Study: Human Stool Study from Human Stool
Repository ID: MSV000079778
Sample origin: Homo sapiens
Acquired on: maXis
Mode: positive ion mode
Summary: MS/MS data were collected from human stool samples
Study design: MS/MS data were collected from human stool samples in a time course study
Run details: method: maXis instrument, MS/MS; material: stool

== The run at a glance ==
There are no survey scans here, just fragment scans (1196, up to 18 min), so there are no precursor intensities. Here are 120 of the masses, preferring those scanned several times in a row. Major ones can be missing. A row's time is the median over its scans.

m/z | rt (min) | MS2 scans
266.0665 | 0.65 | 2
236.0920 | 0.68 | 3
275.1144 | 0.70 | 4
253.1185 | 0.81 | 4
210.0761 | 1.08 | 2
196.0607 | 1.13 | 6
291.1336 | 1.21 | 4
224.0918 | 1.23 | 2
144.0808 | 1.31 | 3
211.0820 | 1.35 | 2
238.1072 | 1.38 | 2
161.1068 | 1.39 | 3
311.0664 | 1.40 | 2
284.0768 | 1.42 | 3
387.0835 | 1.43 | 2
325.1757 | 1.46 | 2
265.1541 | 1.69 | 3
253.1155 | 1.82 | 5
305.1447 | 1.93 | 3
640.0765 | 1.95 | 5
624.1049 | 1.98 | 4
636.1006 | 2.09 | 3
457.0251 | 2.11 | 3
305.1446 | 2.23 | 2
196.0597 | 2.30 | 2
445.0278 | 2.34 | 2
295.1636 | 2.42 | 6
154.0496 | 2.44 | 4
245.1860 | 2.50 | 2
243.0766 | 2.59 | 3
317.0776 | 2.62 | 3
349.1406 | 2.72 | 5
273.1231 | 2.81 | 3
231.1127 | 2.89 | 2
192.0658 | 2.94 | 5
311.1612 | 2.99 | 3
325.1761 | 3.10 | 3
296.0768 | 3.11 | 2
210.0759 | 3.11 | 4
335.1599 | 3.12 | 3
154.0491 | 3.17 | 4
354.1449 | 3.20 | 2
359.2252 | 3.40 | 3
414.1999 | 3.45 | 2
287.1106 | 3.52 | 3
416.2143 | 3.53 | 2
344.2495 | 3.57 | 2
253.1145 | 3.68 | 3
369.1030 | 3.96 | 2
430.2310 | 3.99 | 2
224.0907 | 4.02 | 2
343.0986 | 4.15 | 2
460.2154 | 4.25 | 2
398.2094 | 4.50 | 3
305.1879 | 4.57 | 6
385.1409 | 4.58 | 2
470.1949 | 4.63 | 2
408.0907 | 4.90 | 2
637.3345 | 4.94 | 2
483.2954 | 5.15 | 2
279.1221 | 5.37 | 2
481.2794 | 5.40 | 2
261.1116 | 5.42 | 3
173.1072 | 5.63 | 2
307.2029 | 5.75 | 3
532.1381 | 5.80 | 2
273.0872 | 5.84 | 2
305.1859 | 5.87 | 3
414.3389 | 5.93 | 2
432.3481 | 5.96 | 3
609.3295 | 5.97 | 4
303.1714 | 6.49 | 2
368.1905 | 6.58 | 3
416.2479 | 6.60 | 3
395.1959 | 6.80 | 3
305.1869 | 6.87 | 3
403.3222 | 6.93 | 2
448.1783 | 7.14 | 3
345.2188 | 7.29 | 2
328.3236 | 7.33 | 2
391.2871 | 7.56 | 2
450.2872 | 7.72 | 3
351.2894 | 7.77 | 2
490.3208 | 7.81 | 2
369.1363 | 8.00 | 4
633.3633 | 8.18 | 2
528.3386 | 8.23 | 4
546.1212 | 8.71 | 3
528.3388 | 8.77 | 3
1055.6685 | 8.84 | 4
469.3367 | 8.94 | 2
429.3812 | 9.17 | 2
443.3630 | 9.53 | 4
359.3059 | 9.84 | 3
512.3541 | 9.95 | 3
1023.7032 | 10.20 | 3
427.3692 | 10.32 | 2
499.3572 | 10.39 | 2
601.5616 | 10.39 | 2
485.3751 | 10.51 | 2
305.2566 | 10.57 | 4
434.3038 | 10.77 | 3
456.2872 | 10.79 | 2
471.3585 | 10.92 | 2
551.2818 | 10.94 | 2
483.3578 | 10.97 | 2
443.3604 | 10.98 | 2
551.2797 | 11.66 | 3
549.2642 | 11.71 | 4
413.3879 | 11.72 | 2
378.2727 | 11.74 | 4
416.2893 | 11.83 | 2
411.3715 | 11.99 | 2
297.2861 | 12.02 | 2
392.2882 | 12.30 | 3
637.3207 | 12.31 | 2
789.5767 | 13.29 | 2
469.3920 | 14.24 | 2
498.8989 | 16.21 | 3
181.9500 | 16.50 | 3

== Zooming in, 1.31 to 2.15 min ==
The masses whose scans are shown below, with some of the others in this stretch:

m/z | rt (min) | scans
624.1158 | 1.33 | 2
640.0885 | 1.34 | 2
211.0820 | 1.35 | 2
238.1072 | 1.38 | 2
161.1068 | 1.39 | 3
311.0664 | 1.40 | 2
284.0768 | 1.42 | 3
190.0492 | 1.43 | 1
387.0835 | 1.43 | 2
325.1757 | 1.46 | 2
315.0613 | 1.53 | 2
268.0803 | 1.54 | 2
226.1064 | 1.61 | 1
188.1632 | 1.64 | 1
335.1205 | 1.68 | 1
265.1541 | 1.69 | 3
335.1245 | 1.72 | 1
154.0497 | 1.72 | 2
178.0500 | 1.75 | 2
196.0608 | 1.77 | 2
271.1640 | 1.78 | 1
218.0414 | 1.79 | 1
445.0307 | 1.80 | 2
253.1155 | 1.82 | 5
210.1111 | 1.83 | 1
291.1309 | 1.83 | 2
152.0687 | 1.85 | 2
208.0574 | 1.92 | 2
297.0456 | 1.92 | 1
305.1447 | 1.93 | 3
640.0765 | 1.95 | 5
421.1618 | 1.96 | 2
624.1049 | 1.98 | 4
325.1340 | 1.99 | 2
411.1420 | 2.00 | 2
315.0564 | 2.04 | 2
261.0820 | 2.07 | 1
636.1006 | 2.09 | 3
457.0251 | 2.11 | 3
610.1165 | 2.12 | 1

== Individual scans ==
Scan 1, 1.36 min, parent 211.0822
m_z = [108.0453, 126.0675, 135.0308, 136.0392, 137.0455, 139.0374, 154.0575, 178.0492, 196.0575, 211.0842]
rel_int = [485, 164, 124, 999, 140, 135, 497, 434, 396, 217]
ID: [M+H]+ of C8H10N4O3; best candidate, uncertain: 1,3,7-trimethyluric acid, Cn1c(=O)c2c(nc(O)n2C)n(C)c1=O.
Possible structures for C8H10N4O3 [M+H]+ (probability):
1,3,7-trimethyluric acid, Cn1c(=O)c2c(nc(O)n2C)n(C)c1=O 58%
something else 42%
Fragment ions:
108.0453: C6H6NO+ (loss of C2H5N3O2)
126.0675: C5H8N3O+ (loss of C3H3NO2)
135.0308: C5H3N4O+ (loss of C3H8O2)
136.0392: C7H6NO2+ (loss of CH5N3O)
211.0842: C8H11N4O3+ precursor

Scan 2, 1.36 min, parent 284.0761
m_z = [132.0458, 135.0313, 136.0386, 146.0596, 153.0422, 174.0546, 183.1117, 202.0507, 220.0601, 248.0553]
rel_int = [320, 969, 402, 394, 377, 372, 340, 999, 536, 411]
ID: [M+H]+ of C12H13NO7, probably O=C(O)CCC(Nc1c(O)cccc1C(=O)O)C(=O)O. Class: Carboxylic acids and derivatives.
Possible structures for C12H13NO7 [M+H]+ (probability):
O=C(O)CCC(Nc1c(O)cccc1C(=O)O)C(=O)O 76%
O=C(O)CCC(Nc1cc(C(=O)O)ccc1O)C(=O)O 22%
something else 2%
Fragment ions:
132.0458: C8H6NO+ (loss of C4H8O6)
136.0386: C7H6NO2+ (loss of C5H8O5)
146.0596: C9H8NO+ (loss of C3H6O6)
174.0546: C10H8NO2+ (loss of C2H6O5)
202.0507: C11H8NO3+
220.0601: C11H10NO4+ (loss of CH2O2 + H2O)
248.0553: C12H10NO5+ (loss of 2 H2O)

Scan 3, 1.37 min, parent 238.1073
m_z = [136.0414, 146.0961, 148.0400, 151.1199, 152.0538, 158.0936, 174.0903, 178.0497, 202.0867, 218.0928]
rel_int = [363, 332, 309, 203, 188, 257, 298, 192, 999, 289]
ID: Tentative composition C12H16NO4+.
Fragment ions:
146.0961: C10H12N+ (loss of C2H4O4)
148.0400: C8H6NO2+ (loss of C4H10O2)
174.0903: C11H12NO+ (loss of CH2O2 + H2O)
178.0497: C9H8NO3+ (loss of C3H8O)
202.0867: C12H12NO2+ (loss of 2 H2O)

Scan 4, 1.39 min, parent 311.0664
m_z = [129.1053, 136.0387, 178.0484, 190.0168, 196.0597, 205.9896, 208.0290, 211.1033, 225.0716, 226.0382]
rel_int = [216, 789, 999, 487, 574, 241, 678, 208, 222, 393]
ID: Tentative composition C16H11N2O5+. Another ion of the same compound would help confirm this.

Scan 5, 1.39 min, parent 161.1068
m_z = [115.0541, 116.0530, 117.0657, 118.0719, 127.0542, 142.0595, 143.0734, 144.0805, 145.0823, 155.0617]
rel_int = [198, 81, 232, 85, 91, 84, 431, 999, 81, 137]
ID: [M+H]+ of C10H12N2, probably Tryptamine, NCCc1c[nH]c2ccccc12. Class: Indoles and derivatives.
Possible structures for C10H12N2 [M+H]+ (probability):
Tryptamine, NCCc1c[nH]c2ccccc12 80%
something else 20%
Fragment ions:
115.0541: C9H7+ (loss of CH6N2)
144.0805: C10H10N+ (loss of NH3)

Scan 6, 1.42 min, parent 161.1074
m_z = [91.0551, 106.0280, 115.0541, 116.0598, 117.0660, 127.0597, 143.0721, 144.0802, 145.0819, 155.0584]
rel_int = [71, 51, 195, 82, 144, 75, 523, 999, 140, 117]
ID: [M+H]+ of C10H12N2, probably Tryptamine, NCCc1c[nH]c2ccccc12. Class: Indoles and derivatives.
Possible structures for C10H12N2 [M+H]+ (probability):
Tryptamine, NCCc1c[nH]c2ccccc12 82%
something else 18%
Fragment ions:
91.0551: C7H7+ (loss of C3H6N2)
115.0541: C9H7+ (loss of CH6N2)
144.0802: C10H10N+ (loss of NH3)

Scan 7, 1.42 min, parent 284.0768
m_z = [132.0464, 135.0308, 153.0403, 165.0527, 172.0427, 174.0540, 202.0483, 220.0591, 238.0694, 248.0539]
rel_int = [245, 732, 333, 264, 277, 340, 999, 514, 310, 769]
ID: Likely O=C(O)CCC(Nc1c(O)cccc1C(=O)O)C(=O)O or a close isomer (C12H13NO7, [M+H]+). Class: Carboxylic acids and derivatives.
Possible structures for C12H13NO7 [M+H]+ (probability):
O=C(O)CCC(Nc1c(O)cccc1C(=O)O)C(=O)O 35%
O=C(O)CCC(Nc1cc(C(=O)O)ccc1O)C(=O)O 5%
something else 60%
Fragment ions:
132.0464: C8H6NO+ (loss of C4H8O6)
153.0403: C4H9O6+ (loss of C8H5NO)
174.0540: C10H8NO2+ (loss of C2H6O5)
202.0483: C11H8NO3+
220.0591: C11H10NO4+ (loss of CH2O2 + H2O)
238.0694: C11H12NO5+ (loss of CH2O2)
248.0539: C12H10NO5+ (loss of 2 H2O)

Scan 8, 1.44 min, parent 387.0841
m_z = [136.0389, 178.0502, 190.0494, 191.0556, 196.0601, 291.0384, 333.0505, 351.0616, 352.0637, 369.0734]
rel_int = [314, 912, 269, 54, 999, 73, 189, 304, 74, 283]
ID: Precursor loses H2O to 369.0734, 2 H2O to 351.0616, 3 H2O to 333.0505. Tentative formulas, best first: C18H15N2O8+ 0.29. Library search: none.

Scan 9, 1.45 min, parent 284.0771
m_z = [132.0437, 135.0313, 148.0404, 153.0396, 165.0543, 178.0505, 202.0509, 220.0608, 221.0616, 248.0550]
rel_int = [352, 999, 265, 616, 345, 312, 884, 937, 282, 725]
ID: [M+H]+ of C12H13NO7, probably O=C(O)CCC(Nc1c(O)cccc1C(=O)O)C(=O)O.
Possible structures for C12H13NO7 [M+H]+ (probability):
O=C(O)CCC(Nc1c(O)cccc1C(=O)O)C(=O)O 76%
O=C(O)CCC(Nc1cc(C(=O)O)ccc1O)C(=O)O 22%
something else 2%
Fragment ions:
132.0437: C8H6NO+ (loss of C4H8O6)
148.0404: C8H6NO2+ (loss of C4H8O5)
153.0396: C4H9O6+ (loss of C8H5NO)
165.0543: C9H9O3+ (loss of C3H5NO4)
178.0505: C9H8NO3+ (loss of C3H6O4)
202.0509: C11H8NO3+
220.0608: C11H10NO4+ (loss of CH2O2 + H2O)
248.0550: C12H10NO5+ (loss of 2 H2O)

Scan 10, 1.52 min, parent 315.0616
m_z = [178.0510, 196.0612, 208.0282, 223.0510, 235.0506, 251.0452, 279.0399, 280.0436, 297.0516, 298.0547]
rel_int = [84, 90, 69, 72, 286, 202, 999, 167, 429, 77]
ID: Ion C15H11N2O6+, likely [M+H]+ of C15H10N2O6; structure open.
Fragment ions:
178.0510: C9H8NO3+ (loss of C6H3NO3)
223.0510: C13H7N2O2+ (loss of C2H4O4)
297.0516: C15H9N2O5+ (loss of H2O)

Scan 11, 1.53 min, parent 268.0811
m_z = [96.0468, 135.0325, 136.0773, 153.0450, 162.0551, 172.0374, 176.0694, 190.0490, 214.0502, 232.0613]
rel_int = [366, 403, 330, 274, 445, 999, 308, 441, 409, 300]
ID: Tentative composition C12H14NO6+.
Possible structures for C12H13NO6 [M+H]+ (probability):
O=C(O)c1cccc2c1NC1OCC(O)CC1(O)O2 38%
COc1cc(C#N)cc(C(O)C(O)CC(=O)O)c1O 11%
3,4-dihydroxy-4-(3-oxo-4H-1,4-benzoxazin-6-yl)butanoic acid, O=C(O)CC(O)C(O)c1ccc2c(c1)NC(=O)CO2 5%
something else 46%
Fragment ions:
136.0773: C8H10NO+ (loss of C4H4O5)
162.0551: C9H8NO2+ (loss of C3H6O4)
176.0694: C10H10NO2+ (loss of C2H4O4)
190.0490: C10H8NO3+ (loss of C2H6O3)
214.0502: C12H8NO3+ (loss of 3 H2O)
232.0613: C12H10NO4+ (loss of 2 H2O)

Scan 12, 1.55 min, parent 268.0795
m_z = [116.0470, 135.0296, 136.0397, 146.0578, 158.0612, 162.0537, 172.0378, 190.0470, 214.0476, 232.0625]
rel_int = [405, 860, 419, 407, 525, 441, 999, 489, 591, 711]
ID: Tentative composition C12H14NO6+.
Possible structures for C12H13NO6 [M+H]+ (probability):
O=C(O)c1cccc2c1NC1OCC(O)CC1(O)O2 38%
COc1cc(C#N)cc(C(O)C(O)CC(=O)O)c1O 3%
something else 59%
Fragment ions:
135.0296: C4H7O5+ (loss of C8H7NO)
136.0397: C7H6NO2+ (loss of C5H8O4)
158.0612: C10H8NO+ (loss of C2H6O5)
162.0537: C9H8NO2+ (loss of C3H6O4)
172.0378: C10H6NO2+
232.0625: C12H10NO4+ (loss of 2 H2O)

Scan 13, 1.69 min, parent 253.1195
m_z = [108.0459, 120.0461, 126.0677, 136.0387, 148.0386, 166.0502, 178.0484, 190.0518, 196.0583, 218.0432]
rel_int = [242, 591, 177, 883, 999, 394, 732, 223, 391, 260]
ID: Ion C12H17N2O4+, likely [M+H]+ of C12H16N2O4; structure open. This scan alone may not settle the call.
Fragment ions:
108.0459: C6H6NO+ (loss of C6H11NO3)
120.0461: C7H6NO+ (loss of C5H11NO3)
136.0387: C7H6NO2+ (loss of C5H11NO2)
148.0386: C8H6NO2+ (loss of C4H11NO2)
166.0502: C8H8NO3+ (loss of C4H9NO)
178.0484: C9H8NO3+ (loss of C3H9NO)
190.0518: C10H8NO3+

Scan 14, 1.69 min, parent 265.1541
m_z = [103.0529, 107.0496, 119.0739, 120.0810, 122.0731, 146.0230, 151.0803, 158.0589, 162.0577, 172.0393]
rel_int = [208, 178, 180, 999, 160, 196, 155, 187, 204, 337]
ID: Ion C14H21N2O3+, likely [M+H]+ of C14H20N2O3; structure open. This scan alone may not settle the call.
Possible structures for C14H20N2O3 [M+H]+ (probability):
Phenylalanylvaline, CC(C)C(NC(=O)C(N)Cc1ccccc1)C(=O)O 12%
something else 88%
Fragment ions:
103.0529: C8H7+ (loss of C6H14N2O3)
107.0496: C7H7O+ (loss of C7H14N2O2)
120.0810: C8H10N+ (loss of C6H11NO3)

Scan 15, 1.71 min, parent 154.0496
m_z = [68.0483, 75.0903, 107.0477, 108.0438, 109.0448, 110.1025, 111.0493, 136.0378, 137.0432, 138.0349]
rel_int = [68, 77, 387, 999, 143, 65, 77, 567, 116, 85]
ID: Precursor loses CH2O2 to 108.0438. Tentative formulas, best first: C7H8NO3+ 0.93. The first would be C7H7NO3 as [M+H]+. Under C7H8NO3+: fragments: 136.0378 C7H6NO2+, 108.0438 C6H6NO+, 68.0483 C4H6N+. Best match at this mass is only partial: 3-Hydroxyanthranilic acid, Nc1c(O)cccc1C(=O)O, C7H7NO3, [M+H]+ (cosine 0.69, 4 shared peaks).

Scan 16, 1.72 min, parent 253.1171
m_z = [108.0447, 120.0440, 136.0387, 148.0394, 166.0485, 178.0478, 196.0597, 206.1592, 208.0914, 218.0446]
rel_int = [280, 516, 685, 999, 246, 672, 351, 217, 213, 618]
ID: Ion C12H17N2O4+, likely [M+H]+ of C12H16N2O4; structure open. Some main peaks are unassigned, so the spectrum may be mixed.

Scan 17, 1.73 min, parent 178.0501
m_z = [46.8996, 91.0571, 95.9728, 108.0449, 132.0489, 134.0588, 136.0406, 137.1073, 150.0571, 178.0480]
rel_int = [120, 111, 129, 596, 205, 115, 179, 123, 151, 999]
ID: Tentative composition C9H8NO3+.

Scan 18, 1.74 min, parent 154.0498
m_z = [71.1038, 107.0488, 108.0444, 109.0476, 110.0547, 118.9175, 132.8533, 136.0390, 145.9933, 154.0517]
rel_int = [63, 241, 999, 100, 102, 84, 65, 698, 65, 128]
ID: Precursor loses H2O to 136.0390, CH2O2 to 108.0444. Tentative formulas, best first: C7H8NO3+ 0.90. The first would be C7H7NO3 as [M+H]+. Under C7H8NO3+: fragment formulas: 136.0390 C7H6NO2+, 108.0444 C6H6NO+. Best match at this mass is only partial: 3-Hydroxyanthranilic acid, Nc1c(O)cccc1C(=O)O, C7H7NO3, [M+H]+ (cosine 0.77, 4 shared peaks).

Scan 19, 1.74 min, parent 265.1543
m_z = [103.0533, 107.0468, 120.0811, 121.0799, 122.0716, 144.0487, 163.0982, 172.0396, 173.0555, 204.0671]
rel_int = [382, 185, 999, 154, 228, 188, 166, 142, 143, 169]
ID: Tentative composition C14H21N2O3+.
Fragment ions:
103.0533: C8H7+ (loss of C6H14N2O3)
107.0468: C2H7N2O3+ (loss of C12H14)
120.0811: C8H10N+ (loss of C6H11NO3)

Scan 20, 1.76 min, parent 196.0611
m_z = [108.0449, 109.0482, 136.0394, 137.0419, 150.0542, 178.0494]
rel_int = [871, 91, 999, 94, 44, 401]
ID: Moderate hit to N-Acetyl Mesalazine, CC(=O)Nc1ccc(O)c(C(=O)O)c1; C9H9NO4 as [M+H]+. The formula is firmer than the structure. Belongs to Benzenoids > Benzene and substituted derivatives.
Fragment ions:
108.0449: C6H6NO+ (loss of C3H4O3)
136.0394: C7H6NO2+ (loss of C2H4O2)
150.0542: C8H8NO2+ (loss of CH2O2)
178.0494: C9H8NO3+ (loss of H2O)

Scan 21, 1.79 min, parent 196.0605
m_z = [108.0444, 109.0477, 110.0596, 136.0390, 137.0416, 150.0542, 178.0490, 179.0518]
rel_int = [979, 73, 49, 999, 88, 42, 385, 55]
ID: Level 3: C9H9NO4 | [M+H]+ | N-Acetyl Mesalazine or isomer | CC(=O)Nc1ccc(O)c(C(=O)O)c1. Belongs to Benzene and substituted derivatives.
Fragment ions:
108.0444: C6H6NO+ (loss of C3H4O3)
110.0596: C6H8NO+ (loss of C3H2O3)
136.0390: C7H6NO2+ (loss of C2H4O2)
150.0542: C8H8NO2+ (loss of CH2O2)
178.0490: C9H8NO3+ (loss of H2O)

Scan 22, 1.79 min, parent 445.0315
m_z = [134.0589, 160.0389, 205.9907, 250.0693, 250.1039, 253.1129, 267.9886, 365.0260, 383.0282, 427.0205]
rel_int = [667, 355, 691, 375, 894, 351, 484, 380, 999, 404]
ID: Precursor loses H2O to 427.0205. Formula: undetermined. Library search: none.

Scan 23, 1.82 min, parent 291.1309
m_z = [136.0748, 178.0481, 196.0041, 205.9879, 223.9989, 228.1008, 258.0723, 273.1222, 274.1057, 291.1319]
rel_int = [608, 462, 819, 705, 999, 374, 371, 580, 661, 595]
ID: Tentative composition C15H19N2O4+. This scan alone may not settle the call.

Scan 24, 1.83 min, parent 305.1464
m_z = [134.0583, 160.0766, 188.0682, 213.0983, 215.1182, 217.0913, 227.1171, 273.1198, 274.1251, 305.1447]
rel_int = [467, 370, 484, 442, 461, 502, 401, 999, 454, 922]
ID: Precursor loses CH4O to 273.1198. Formula: undetermined. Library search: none.

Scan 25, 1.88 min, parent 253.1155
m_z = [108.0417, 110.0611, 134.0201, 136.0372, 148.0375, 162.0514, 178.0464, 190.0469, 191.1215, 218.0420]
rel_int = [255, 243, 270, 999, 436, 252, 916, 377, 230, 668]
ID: Tentative composition C12H17N2O4+. This scan alone may not settle the call. Some main peaks are unassigned, so the spectrum may be mixed.

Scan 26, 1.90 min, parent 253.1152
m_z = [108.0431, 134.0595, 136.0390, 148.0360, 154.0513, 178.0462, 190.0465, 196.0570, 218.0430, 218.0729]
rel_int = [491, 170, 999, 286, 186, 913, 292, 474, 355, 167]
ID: Tentative composition C12H17N2O4+. This scan alone may not settle the call. Some main peaks are unassigned, so the spectrum may be mixed.

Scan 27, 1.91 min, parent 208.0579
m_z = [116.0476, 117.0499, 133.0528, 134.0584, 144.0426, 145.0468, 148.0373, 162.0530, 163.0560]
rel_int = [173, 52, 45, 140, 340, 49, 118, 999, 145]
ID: Tentative composition C10H10NO4+. This scan alone may not settle the call.

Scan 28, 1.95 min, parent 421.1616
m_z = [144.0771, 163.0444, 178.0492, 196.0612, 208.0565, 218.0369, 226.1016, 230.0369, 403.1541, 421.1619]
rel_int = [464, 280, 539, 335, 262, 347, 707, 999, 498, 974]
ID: Precursor loses H2O to 403.1541. Tentative formulas, best first: C17H29N2O8S+ 0.18. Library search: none.

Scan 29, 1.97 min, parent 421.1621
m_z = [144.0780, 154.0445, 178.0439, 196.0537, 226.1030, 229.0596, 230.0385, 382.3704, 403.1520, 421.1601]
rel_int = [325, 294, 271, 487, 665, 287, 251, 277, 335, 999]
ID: Precursor loses H2O to 403.1520. Tentative formulas, best first: C17H29N2O8S+ 0.29. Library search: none.

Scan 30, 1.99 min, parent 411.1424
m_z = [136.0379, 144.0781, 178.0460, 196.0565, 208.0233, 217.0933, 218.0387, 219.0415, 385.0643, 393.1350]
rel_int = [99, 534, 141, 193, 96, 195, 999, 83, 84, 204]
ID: Precursor loses H2O to 393.1350. Tentative formulas, best first: C15H27N2O9S+ 0.17. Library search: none.

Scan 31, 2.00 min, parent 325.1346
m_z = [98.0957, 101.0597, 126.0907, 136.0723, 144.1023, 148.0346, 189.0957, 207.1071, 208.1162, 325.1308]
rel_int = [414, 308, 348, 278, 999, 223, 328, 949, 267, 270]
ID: Fragments with one fitting formula: 98.0957 C6H12N+. Formula: undetermined. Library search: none.

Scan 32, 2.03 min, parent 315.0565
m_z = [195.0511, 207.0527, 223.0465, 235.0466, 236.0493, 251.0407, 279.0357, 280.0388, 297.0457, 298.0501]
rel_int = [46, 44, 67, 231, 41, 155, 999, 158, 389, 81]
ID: Precursor loses H2O to 297.0457, 2 H2O to 279.0357, CH2O2 + H2O to 251.0407. Tentative formulas, best first: C13H10F3N2O4+ 0.21. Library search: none.

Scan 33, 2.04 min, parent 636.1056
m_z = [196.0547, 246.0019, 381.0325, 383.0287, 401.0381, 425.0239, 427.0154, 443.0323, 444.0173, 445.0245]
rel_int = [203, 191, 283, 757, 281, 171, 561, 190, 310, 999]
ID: Tentative formulas, best first: C20H30NO20S+ 0.30. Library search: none.

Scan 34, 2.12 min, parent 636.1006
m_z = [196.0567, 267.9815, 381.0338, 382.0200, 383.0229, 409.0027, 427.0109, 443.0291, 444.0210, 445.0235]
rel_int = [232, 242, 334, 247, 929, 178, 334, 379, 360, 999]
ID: Tentative formulas, best first: C30H22NO15+ 0.19. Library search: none.

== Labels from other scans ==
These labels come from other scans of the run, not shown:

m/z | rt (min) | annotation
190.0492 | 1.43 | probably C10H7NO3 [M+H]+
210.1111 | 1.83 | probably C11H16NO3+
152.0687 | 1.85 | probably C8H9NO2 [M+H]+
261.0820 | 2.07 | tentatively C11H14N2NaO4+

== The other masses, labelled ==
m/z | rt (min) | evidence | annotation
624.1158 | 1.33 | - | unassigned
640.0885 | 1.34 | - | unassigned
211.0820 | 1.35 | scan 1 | tentatively 1,3,7-trimethyluric acid, C8H10N4O3 [M+H]+
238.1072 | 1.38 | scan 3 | tentatively C12H16NO4+
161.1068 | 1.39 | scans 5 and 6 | likely Tryptamine, C10H12N2 [M+H]+
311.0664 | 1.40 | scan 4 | tentatively C16H11N2O5+
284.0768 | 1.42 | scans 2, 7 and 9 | likely O=C(O)CCC(Nc1c(O)cccc1C(=O)O)C(=O)O, C12H13NO7 [M+H]+
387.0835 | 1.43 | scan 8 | unassigned
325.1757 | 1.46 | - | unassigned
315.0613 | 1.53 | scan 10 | probably C15H10N2O6 [M+H]+
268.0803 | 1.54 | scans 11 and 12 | tentatively C12H14NO6+
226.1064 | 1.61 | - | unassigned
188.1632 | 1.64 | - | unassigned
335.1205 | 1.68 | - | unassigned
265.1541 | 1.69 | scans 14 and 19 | probably C14H20N2O3 [M+H]+
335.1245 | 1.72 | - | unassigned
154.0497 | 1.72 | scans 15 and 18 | unassigned
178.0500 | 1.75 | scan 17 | tentatively C9H8NO3+
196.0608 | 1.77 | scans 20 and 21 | tentatively N-Acetyl Mesalazine or an isomer, C9H9NO4 [M+H]+
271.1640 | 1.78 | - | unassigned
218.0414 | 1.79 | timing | probably [M+Na]+ of the molecule that gives 196.0608 (tentatively N-Acetyl Mesalazine or an isomer)
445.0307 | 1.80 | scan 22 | unassigned
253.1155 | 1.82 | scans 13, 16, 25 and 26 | probably C12H16N2O4 [M+H]+
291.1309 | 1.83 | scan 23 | tentatively C15H19N2O4+
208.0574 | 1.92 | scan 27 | tentatively C10H10NO4+
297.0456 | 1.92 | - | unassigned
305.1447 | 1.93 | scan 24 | unassigned
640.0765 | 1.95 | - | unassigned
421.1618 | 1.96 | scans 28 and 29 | unassigned
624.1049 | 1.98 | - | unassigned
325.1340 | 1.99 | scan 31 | unassigned
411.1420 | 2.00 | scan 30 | unassigned
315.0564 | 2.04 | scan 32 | unassigned
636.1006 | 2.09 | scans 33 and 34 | unassigned
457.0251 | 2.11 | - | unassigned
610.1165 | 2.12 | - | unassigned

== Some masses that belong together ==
- At 1.77 min, 2 masses probably come from one molecule, tentatively N-Acetyl Mesalazine or an isomer (C9H9NO4): 196.0608 [M+H]+ and 218.0414 [M+Na]+.